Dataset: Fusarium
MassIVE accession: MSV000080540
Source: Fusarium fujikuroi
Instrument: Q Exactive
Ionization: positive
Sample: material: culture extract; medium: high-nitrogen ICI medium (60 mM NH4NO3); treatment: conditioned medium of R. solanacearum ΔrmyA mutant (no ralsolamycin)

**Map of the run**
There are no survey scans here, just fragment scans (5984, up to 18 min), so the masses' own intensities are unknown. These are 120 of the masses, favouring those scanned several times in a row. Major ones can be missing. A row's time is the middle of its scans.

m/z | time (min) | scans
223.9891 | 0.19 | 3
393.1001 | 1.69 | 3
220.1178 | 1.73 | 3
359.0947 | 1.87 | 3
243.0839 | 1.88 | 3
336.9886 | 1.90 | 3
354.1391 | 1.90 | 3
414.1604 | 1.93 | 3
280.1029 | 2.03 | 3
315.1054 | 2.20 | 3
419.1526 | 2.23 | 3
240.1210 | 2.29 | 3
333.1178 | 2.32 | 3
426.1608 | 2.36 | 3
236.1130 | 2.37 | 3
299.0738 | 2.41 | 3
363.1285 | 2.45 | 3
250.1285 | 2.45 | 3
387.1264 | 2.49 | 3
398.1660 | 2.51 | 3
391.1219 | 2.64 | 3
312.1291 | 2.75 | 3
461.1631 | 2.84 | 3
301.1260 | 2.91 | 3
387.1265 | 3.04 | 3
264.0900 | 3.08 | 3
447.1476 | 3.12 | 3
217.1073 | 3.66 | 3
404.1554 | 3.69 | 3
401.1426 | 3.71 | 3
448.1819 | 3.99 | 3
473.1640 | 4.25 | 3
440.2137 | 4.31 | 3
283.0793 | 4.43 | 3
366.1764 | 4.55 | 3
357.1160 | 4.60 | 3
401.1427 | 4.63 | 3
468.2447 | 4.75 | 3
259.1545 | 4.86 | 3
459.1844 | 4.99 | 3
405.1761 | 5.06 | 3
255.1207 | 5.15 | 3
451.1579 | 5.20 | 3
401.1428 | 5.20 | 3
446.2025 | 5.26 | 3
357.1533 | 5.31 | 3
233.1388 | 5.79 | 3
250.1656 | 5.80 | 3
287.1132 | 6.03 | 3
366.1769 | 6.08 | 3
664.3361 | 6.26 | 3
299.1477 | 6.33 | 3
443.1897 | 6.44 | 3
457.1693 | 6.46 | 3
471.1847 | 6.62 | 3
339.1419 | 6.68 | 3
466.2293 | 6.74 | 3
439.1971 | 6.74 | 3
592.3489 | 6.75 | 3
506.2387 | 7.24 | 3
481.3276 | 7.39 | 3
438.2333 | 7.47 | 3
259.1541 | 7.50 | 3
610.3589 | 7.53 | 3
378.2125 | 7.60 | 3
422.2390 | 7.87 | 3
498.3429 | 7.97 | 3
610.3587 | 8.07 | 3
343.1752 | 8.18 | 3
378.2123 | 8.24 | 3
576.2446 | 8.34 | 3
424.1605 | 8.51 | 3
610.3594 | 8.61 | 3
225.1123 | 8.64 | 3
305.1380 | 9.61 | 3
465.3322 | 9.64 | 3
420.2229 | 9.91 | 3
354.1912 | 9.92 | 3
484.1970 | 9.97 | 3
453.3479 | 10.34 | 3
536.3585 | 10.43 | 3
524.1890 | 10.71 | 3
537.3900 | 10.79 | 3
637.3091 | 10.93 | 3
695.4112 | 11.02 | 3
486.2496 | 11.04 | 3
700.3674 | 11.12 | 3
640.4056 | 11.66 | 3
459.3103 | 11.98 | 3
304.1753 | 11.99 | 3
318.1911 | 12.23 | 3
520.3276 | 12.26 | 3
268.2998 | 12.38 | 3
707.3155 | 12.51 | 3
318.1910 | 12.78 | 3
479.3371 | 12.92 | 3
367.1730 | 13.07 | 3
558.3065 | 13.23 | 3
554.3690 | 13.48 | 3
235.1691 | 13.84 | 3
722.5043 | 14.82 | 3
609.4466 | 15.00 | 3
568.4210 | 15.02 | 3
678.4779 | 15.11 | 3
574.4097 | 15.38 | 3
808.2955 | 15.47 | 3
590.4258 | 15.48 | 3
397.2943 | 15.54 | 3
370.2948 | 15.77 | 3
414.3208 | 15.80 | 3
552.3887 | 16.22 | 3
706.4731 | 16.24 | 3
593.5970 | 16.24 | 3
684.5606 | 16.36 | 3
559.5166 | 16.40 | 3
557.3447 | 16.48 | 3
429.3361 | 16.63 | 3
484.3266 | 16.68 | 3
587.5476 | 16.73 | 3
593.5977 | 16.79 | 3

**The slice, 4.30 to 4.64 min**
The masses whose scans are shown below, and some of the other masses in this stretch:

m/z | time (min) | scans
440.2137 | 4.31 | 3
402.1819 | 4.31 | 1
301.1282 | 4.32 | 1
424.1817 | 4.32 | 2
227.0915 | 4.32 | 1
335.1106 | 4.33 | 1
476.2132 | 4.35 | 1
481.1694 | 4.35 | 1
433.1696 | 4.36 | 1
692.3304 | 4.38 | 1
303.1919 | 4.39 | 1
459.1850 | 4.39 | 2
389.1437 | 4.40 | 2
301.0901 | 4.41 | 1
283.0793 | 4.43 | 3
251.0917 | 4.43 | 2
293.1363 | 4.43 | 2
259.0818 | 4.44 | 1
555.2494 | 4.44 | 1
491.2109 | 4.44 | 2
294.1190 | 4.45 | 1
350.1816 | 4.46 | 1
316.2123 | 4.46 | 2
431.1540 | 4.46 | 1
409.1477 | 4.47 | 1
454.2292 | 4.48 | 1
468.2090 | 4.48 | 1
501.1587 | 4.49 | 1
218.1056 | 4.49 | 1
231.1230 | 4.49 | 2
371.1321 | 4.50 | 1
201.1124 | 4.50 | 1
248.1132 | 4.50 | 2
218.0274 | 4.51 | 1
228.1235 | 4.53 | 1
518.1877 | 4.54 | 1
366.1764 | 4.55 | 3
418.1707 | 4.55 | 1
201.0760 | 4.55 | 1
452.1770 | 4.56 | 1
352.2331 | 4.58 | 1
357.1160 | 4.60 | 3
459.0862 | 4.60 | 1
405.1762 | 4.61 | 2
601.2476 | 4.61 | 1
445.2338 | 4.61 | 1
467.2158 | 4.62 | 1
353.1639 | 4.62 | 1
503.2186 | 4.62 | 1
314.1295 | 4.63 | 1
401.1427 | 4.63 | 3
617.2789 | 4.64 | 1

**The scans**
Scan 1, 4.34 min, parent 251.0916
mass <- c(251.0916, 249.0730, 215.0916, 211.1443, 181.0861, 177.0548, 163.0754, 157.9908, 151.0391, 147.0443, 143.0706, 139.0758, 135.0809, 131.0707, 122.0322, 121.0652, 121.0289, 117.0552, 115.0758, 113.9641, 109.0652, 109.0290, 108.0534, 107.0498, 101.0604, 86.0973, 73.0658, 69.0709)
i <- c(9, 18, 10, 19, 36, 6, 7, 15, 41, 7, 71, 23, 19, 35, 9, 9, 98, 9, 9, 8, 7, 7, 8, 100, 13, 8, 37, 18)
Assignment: Tentative composition C13H15O5+.
Fragment ions:
  251.0916: C13H15O5+ (precursor)
  181.0861: C10H13O3+ loss of C3H2O2
  177.0548: C10H9O3+ loss of C3H6O2
  163.0754: C10H11O2+ loss of C3H4O3
  151.0391: C8H7O3+
  147.0443: C9H7O2+
  139.0758: C8H11O2+
  135.0809: C9H11O+
  131.0707: C6H11O3+
  121.0652: C8H9O+
  121.0289: C7H5O2+
  117.0552: C5H9O3+
  115.0758: C6H11O2+
  109.0652: C7H9O+
  109.0290: C6H5O2+
  107.0498: C7H7O+
  101.0604: C5H9O2+
  73.0658: C4H9O+
  69.0709: C5H9+

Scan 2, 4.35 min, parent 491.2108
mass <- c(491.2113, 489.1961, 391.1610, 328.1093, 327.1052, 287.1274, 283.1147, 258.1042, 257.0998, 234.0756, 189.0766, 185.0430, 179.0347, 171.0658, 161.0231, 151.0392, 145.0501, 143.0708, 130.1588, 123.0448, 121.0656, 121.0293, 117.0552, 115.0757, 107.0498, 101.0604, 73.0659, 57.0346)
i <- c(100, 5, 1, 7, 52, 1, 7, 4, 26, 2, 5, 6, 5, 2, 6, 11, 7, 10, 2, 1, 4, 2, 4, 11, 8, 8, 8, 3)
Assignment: Low-mass fragments fit 121.0656 C8H9O+, 117.0552 C5H9O3+, 107.0498 C7H7O+, 101.0604 C5H9O2+, 73.0659 C4H9O+, 57.0346 C3H5O+.

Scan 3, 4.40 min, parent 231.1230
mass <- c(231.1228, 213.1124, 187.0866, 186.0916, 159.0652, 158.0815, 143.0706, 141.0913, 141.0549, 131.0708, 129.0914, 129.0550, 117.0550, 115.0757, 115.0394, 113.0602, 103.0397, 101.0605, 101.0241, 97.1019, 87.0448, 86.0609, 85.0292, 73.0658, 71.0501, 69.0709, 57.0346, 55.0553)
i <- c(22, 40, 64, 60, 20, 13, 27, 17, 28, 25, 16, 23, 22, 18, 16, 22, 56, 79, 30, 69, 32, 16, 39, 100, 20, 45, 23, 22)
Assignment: Ion C11H19O5+; neutral C11H18O5, RDBE 3; structure open.
Fragment ions:
  231.1228: C11H19O5+ (precursor)
  213.1124: C11H17O4+ loss of H2O
  159.0652: C7H11O4+ loss of C4H8O
  141.0913: C8H13O2+ loss of C3H6O3
  141.0549: C7H9O3+ loss of C4H10O2
  131.0708: C6H11O3+
  129.0914: C7H13O2+
  129.0550: C6H9O3+
  117.0550: C5H9O3+
  115.0757: C6H11O2+
  115.0394: C5H7O3+
  113.0602: C6H9O2+
  103.0397: C4H7O3+
  101.0605: C5H9O2+
  101.0241: C4H5O3+
  97.1019: C7H13+
  87.0448: C4H7O2+
  85.0292: C4H5O2+
  73.0658: C4H9O+
  71.0501: C4H7O+
  69.0709: C5H9+
  57.0346: C3H5O+
  55.0553: C4H7+

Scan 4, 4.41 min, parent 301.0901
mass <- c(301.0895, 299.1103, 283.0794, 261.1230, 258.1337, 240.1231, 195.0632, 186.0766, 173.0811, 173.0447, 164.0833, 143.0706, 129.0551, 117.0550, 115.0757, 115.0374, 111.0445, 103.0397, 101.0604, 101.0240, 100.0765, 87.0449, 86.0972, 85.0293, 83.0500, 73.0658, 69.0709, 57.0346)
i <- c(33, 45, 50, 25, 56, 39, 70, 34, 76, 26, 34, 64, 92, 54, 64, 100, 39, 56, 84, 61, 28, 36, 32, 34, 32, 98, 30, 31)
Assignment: Low-mass fragments fit 117.0550 C5H9O3+, 103.0397 C4H7O3+, 101.0604 C5H9O2+, 101.0240 C4H5O3+, 100.0765 C5H10NO+, 87.0449 C4H7O2+, 86.0972 C5H12N+, 85.0293 C4H5O2+, 83.0500 C5H7O+, 73.0658 C4H9O+, 69.0709 C5H9+, 57.0346 C3H5O+. Possible markers: 86.0972 (leucine or isoleucine immonium).

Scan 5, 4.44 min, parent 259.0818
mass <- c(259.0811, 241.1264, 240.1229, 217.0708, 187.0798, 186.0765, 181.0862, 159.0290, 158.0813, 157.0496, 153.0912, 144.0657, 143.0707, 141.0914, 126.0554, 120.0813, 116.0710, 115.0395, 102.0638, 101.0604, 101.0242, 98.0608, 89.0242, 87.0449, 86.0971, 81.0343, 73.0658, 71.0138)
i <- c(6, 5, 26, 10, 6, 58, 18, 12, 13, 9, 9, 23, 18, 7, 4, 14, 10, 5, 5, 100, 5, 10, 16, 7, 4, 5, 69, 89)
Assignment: Tentative formulas, best first: C12H11N4O3+ 0.15. Low-mass fragments fit 120.0813 C8H10N+, 116.0710 C5H10NO2+, 115.0395 C5H7O3+, 101.0604 C5H9O2+, 101.0242 C4H5O3+, 98.0608 C5H8NO+, 89.0242 C3H5O3+, 87.0449 C4H7O2+, 81.0343 C5H5O+, 73.0658 C4H9O+, 71.0138 C3H3O2+.

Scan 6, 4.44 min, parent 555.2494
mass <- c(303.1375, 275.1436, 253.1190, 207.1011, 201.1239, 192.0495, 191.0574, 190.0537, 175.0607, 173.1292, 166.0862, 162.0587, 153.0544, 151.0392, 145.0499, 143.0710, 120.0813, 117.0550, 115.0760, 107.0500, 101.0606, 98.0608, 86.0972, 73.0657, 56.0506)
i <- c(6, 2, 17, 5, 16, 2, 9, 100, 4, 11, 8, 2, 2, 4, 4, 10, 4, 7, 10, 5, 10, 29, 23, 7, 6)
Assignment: Tentative composition C25H39N4O8S+.
Fragment ions:
  253.1190: C12H17N2O4+
  201.1239: C9H17N2O3+
  190.0537: C7H12NO3S+
  175.0607: C7H11O5+
  173.1292: C8H17N2O2+
  166.0862: C9H12NO2+
  120.0813: C8H10N+
  117.0550: C5H9O3+
  115.0760: C6H11O2+
  107.0500: C7H7O+
  101.0606: C5H9O2+
  98.0608: C5H8NO+
  86.0972: C5H12N+
  73.0657: C4H9O+
  56.0506: C3H6N+

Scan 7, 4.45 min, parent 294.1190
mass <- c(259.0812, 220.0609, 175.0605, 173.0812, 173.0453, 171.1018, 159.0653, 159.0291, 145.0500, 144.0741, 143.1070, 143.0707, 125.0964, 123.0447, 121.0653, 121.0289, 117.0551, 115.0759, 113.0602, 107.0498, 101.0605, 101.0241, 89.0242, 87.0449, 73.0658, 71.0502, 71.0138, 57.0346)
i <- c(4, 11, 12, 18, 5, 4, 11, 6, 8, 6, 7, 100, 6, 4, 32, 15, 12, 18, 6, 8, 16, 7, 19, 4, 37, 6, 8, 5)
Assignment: Tentative formulas, best first: C11H20NO8+ 0.73. The first would be C11H19NO8 as [M+H]+. Under C11H20NO8+: fragments: 259.0812 C11H15O7+, 175.0605 C7H11O5+, 173.0812 C8H13O4+, 173.0453 C7H9O5+, 159.0653 C7H11O4+, 159.0291 C6H7O5+, 145.0500 C6H9O4+, 143.1070 C8H15O2+, 125.0964 C8H13O+, 121.0653 C8H9O+, 121.0289 C7H5O2+, 117.0551 C5H9O3+, 115.0759 C6H11O2+, 113.0602 C6H9O2+, 107.0498 C7H7O+, 101.0605 C5H9O2+, 101.0241 C4H5O3+, 89.0242 C3H5O3+, 87.0449 C4H7O2+, 73.0658 C4H9O+, 71.0502 C4H7O+, 71.0138 C3H3O2+, 57.0346 C3H5O+.

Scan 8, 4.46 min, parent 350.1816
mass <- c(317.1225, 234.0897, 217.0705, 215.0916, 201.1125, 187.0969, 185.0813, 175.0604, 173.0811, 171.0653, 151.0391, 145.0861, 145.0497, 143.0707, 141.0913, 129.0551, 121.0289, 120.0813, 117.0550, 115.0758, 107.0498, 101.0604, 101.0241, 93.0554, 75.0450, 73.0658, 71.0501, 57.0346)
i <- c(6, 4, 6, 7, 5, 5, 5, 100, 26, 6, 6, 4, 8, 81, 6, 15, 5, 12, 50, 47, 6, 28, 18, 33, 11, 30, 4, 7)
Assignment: Tentative composition C15H28NO8+.
Fragment ions:
  217.0705: C9H13O6+
  215.0916: C10H15O5+
  201.1125: C10H17O4+
  187.0969: C9H15O4+
  185.0813: C9H13O4+
  175.0604: C7H11O5+
  173.0811: C8H13O4+
  171.0653: C8H11O4+
  151.0391: C8H7O3+
  145.0861: C7H13O3+
  145.0497: C6H9O4+
  141.0913: C8H13O2+
  129.0551: C6H9O3+
  121.0289: C7H5O2+
  117.0550: C5H9O3+
  115.0758: C6H11O2+
  107.0498: C7H7O+
  101.0604: C5H9O2+
  101.0241: C4H5O3+
  93.0554: C3H9O3+
  75.0450: C3H7O2+
  73.0658: C4H9O+
  71.0501: C4H7O+
  57.0346: C3H5O+

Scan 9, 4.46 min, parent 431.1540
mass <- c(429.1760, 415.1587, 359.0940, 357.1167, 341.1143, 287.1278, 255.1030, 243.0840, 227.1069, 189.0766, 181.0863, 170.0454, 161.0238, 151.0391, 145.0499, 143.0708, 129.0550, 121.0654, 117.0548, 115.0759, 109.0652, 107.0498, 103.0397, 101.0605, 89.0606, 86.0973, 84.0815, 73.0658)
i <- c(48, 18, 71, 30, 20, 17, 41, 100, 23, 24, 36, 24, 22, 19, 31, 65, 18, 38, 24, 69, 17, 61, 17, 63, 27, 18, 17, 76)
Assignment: Neutral losses: C12H20O10 to 107.0498. Low-mass fragments fit 117.0548 C5H9O3+, 103.0397 C4H7O3+, 101.0605 C5H9O2+, 89.0606 C4H9O2+, 86.0973 C5H12N+, 84.0815 C5H10N+, 73.0658 C4H9O+. Possible markers: 89.0606 (polyethylene glycol unit), 86.0973 (leucine or isoleucine immonium), 84.0815 (lysine or pipecolate immonium).

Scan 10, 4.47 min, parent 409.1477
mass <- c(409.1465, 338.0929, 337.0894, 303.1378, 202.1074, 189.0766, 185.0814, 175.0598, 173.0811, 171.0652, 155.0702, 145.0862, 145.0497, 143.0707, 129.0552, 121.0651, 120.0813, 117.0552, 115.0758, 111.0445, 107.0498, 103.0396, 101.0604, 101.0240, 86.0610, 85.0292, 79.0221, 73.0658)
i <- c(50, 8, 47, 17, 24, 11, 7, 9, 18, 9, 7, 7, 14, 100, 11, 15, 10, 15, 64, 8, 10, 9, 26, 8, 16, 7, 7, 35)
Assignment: Low-mass fragments fit 120.0813 C8H10N+, 117.0552 C5H9O3+, 103.0396 C4H7O3+, 101.0604 C5H9O2+, 101.0240 C4H5O3+, 86.0610 C4H8NO+, 85.0292 C4H5O2+, 73.0658 C4H9O+.

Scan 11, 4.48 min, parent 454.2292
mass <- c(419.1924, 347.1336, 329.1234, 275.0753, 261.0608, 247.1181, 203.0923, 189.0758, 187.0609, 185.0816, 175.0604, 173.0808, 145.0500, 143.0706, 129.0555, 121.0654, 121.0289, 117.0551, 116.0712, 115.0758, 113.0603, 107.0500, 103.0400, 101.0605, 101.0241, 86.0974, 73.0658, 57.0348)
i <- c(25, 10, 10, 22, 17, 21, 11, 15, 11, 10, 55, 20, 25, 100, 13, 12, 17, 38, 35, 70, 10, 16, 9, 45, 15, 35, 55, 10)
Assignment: Neutral losses: H2O + NH3 to 419.1924. Low-mass fragments fit 129.0555 C6H9O3+, 117.0551 C5H9O3+, 116.0712 C5H10NO2+, 107.0500 C7H7O+, 103.0400 C4H7O3+, 101.0605 C5H9O2+, 101.0241 C4H5O3+, 86.0974 C5H12N+, 73.0658 C4H9O+. Possible markers: 86.0974 (leucine or isoleucine immonium).

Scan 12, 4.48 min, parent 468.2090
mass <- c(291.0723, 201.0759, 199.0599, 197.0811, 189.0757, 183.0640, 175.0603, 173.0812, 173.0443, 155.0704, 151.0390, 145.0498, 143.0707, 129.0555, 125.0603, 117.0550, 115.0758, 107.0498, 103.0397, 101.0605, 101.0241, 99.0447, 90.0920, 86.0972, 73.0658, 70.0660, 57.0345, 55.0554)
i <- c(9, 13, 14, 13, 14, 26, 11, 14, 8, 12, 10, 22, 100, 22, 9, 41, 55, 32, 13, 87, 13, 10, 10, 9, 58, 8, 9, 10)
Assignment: Low-mass fragments fit 129.0555 C6H9O3+, 117.0550 C5H9O3+, 103.0397 C4H7O3+, 101.0605 C5H9O2+, 101.0241 C4H5O3+, 99.0447 C5H7O2+, 90.0920 C4H12NO+, 86.0972 C5H12N+, 73.0658 C4H9O+, 70.0660 C4H8N+, 57.0345 C3H5O+, 55.0554 C4H7+.

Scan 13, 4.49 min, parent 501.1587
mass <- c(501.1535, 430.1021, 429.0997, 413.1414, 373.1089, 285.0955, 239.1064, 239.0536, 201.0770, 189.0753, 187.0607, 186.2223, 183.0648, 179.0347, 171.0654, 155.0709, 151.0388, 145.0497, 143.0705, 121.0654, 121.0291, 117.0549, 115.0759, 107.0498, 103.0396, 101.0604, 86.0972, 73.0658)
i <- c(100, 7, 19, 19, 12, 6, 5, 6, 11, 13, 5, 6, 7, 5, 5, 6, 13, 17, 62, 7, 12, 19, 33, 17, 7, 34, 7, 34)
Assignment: Low-mass fragments fit 117.0549 C5H9O3+, 103.0396 C4H7O3+, 101.0604 C5H9O2+, 86.0972 C5H12N+, 73.0658 C4H9O+.

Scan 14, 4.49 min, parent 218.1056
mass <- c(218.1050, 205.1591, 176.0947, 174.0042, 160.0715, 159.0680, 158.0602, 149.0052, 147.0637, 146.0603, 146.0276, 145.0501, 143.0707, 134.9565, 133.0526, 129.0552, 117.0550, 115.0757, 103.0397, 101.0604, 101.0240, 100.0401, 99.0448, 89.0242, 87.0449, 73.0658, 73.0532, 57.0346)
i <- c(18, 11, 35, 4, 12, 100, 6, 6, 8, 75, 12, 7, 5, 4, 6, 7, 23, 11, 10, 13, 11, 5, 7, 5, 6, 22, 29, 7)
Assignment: Neutral losses: C2H2O to 176.0947. Low-mass fragments fit 73.0658 C4H9O+, 57.0346 C3H5O+.

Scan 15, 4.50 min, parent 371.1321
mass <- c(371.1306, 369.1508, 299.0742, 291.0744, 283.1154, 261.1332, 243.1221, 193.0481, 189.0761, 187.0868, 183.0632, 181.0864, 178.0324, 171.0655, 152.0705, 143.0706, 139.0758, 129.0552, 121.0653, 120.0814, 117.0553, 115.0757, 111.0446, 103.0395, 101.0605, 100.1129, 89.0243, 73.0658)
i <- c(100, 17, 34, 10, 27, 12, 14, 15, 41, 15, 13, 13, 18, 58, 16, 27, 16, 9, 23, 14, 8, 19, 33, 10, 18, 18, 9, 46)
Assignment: Low-mass fragments fit 120.0814 C8H10N+, 117.0553 C5H9O3+, 103.0395 C4H7O3+, 101.0605 C5H9O2+, 100.1129 C6H14N+, 89.0243 C3H5O3+, 73.0658 C4H9O+. Possible markers: 120.0814 (phenylalanine immonium).

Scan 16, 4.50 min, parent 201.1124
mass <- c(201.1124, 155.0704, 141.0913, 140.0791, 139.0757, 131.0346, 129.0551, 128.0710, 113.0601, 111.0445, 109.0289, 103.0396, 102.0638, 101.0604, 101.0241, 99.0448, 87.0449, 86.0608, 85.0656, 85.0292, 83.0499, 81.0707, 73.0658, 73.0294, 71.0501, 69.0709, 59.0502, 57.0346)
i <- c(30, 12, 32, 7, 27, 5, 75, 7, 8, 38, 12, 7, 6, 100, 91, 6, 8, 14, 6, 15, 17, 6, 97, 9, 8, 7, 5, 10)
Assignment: Ion formula C10H17O4+; adduct and structure open.
Fragment ions:
  201.1124: C10H17O4+ (precursor)
  155.0704: C8H11O3+ loss of C2H6O
  141.0913: C8H13O2+ loss of C2H4O2
  139.0757: C8H11O2+ loss of C2H6O2
  131.0346: C5H7O4+ loss of C5H10
  129.0551: C6H9O3+ loss of C4H8O
  113.0601: C6H9O2+ loss of C4H8O2
  111.0445: C6H7O2+ loss of C4H10O2
  109.0289: C6H5O2+
  103.0396: C4H7O3+ loss of C6H10O
  101.0604: C5H9O2+
  101.0241: C4H5O3+
  99.0448: C5H7O2+
  87.0449: C4H7O2+
  85.0656: C5H9O+
  85.0292: C4H5O2+
  83.0499: C5H7O+
  81.0707: C6H9+
  73.0658: C4H9O+
  73.0294: C3H5O2+
  71.0501: C4H7O+
  69.0709: C5H9+
  59.0502: C3H7O+
  57.0346: C3H5O+

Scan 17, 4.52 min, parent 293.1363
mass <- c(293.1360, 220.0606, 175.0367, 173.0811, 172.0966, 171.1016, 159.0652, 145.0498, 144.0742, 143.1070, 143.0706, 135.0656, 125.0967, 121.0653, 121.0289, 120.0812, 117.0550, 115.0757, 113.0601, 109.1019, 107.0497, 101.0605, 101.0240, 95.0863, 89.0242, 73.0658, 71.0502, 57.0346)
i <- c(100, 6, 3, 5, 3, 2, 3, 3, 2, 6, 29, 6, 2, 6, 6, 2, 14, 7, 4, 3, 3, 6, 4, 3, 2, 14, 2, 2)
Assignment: Tentative formulas, best first: C16H21O5+ 0.18. Low-mass fragments fit 120.0812 C8H10N+, 117.0550 C5H9O3+, 109.1019 C8H13+, 101.0605 C5H9O2+, 101.0240 C4H5O3+, 95.0863 C7H11+, 89.0242 C3H5O3+, 73.0658 C4H9O+, 71.0502 C4H7O+, 57.0346 C3H5O+.

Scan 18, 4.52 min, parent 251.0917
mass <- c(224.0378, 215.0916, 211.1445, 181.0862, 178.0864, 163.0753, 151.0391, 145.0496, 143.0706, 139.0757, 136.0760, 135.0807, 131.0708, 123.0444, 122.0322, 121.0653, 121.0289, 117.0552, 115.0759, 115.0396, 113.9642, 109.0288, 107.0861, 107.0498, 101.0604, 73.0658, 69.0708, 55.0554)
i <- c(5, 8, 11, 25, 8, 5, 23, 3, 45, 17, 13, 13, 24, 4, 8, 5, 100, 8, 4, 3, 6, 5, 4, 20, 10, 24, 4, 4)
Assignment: Tentative composition C13H15O5+. This scan alone may not settle the call.
Fragment ions:
  181.0862: C10H13O3+ loss of C3H2O2
  163.0753: C10H11O2+ loss of C3H4O3
  151.0391: C8H7O3+
  139.0757: C8H11O2+
  135.0807: C9H11O+
  131.0708: C6H11O3+
  121.0653: C8H9O+
  121.0289: C7H5O2+
  117.0552: C5H9O3+
  109.0288: C6H5O2+
  107.0498: C7H7O+
  101.0604: C5H9O2+
  73.0658: C4H9O+
  69.0708: C5H9+

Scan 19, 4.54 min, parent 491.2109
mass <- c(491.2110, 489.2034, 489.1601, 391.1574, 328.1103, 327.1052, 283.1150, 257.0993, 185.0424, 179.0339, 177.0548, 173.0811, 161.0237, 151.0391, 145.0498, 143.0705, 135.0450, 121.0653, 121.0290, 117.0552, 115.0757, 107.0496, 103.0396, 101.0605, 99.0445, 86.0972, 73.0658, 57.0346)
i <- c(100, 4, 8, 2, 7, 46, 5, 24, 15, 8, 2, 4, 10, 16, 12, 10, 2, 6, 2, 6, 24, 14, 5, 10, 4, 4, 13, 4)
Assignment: Low-mass fragments fit 117.0552 C5H9O3+, 103.0396 C4H7O3+, 101.0605 C5H9O2+, 86.0972 C5H12N+, 73.0658 C4H9O+, 57.0346 C3H5O+.

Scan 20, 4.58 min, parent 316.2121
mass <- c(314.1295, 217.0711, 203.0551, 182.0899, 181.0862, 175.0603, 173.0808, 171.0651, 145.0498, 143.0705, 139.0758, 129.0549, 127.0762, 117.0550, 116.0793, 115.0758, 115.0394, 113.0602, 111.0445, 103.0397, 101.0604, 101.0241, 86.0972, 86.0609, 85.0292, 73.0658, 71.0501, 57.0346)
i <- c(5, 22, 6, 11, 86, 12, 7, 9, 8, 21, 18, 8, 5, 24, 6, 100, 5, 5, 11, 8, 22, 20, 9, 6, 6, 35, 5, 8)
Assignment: Tentative formulas, best first: C16H30NO5+ 0.40. Low-mass fragments fit 117.0550 C5H9O3+, 103.0397 C4H7O3+, 101.0604 C5H9O2+, 101.0241 C4H5O3+, 86.0972 C5H12N+, 86.0609 C4H8NO+, 85.0292 C4H5O2+, 73.0658 C4H9O+, 71.0501 C4H7O+, 57.0346 C3H5O+.

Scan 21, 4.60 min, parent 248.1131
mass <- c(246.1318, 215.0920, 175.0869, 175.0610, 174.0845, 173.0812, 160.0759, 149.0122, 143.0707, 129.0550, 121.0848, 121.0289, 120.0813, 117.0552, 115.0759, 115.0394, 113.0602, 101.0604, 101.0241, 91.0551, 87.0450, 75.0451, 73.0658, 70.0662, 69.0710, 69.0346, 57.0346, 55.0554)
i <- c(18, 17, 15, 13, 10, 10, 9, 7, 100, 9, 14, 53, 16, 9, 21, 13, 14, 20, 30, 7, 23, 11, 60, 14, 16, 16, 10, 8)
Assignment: Low-mass fragments fit 117.0552 C5H9O3+, 115.0394 C5H7O3+, 101.0604 C5H9O2+, 101.0241 C4H5O3+, 91.0551 C7H7+, 87.0450 C4H7O2+, 75.0451 C3H7O2+, 73.0658 C4H9O+, 70.0662 C4H8N+, 69.0710 C5H9+, 69.0346 C4H5O+, 57.0346 C3H5O+, 55.0554 C4H7+.

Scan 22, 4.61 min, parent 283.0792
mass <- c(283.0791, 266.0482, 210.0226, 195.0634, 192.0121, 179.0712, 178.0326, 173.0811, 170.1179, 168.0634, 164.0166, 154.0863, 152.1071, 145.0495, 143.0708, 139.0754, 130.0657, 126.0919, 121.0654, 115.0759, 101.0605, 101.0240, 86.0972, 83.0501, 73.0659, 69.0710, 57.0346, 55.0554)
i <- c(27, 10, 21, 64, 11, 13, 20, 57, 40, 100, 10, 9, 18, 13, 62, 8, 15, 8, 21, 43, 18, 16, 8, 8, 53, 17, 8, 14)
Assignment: Tentative composition C11H16NaO7+. Another ion of the same compound would help confirm this.
Fragment ions:
  283.0791: C11H16NaO7+ (precursor)
  195.0634: C8H12NaO4+ loss of C3H4O3
  179.0712: C10H11O3+
  173.0811: C8H13O4+
  145.0495: C6H9O4+
  139.0754: C8H11O2+
  121.0654: C8H9O+
  115.0759: C6H11O2+
  101.0605: C5H9O2+
  101.0240: C4H5O3+
  83.0501: C5H7O+
  73.0659: C4H9O+
  69.0710: C5H9+
  57.0346: C3H5O+
  55.0554: C4H7+

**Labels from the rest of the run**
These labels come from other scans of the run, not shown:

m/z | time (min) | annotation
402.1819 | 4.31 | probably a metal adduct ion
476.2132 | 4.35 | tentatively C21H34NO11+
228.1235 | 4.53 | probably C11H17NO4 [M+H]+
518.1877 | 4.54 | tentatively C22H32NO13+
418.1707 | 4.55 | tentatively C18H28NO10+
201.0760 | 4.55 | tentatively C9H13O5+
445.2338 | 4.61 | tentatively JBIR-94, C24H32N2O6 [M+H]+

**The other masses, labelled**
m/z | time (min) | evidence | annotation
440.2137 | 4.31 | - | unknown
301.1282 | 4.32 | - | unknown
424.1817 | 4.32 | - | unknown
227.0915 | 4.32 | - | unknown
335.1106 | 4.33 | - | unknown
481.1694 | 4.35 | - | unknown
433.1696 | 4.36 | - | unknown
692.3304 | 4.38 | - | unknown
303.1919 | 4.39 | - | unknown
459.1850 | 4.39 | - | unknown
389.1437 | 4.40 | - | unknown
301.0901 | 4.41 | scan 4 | unknown
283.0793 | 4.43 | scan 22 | tentatively C11H16NaO7+
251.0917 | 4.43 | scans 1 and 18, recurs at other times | tentatively C13H15O5+ (perhaps background, or a peak's tail)
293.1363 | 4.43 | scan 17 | unknown
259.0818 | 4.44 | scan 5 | unknown
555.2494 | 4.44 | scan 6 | tentatively C25H39N4O8S+
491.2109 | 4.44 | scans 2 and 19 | unknown
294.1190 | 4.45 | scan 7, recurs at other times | unknown (perhaps background, or a peak's tail)
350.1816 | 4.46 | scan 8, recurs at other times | tentatively C15H28NO8+ (perhaps background, or a peak's tail)
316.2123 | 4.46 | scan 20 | unknown
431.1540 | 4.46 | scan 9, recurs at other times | unknown (perhaps background, or a peak's tail)
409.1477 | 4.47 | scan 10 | unknown
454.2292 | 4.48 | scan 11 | unknown
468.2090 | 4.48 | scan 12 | unknown
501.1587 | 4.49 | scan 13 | unknown
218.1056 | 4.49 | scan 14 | unknown
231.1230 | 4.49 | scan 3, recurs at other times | C11H19O5+ (perhaps background, or a peak's tail)
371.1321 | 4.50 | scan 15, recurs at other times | unknown (perhaps background, or a peak's tail)
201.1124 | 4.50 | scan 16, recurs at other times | C10H17O4+ (perhaps background, or a peak's tail)
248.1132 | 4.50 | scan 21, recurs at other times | unknown (perhaps background, or a peak's tail)
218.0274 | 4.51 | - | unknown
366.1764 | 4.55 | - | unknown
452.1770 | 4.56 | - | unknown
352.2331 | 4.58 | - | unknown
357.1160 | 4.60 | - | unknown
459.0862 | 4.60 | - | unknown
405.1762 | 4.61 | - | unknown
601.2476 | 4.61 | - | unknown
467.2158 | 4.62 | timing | probably [M+Na]+ of the molecule that gives 445.2338 (tentatively JBIR-94)
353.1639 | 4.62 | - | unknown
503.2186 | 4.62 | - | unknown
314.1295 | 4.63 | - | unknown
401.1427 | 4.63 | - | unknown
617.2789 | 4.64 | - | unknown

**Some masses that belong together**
- At 4.61 min, 2 masses probably come from one molecule, tentatively JBIR-94 (C24H32N2O6): 445.2338 [M+H]+ and 467.2158 [M+Na]+.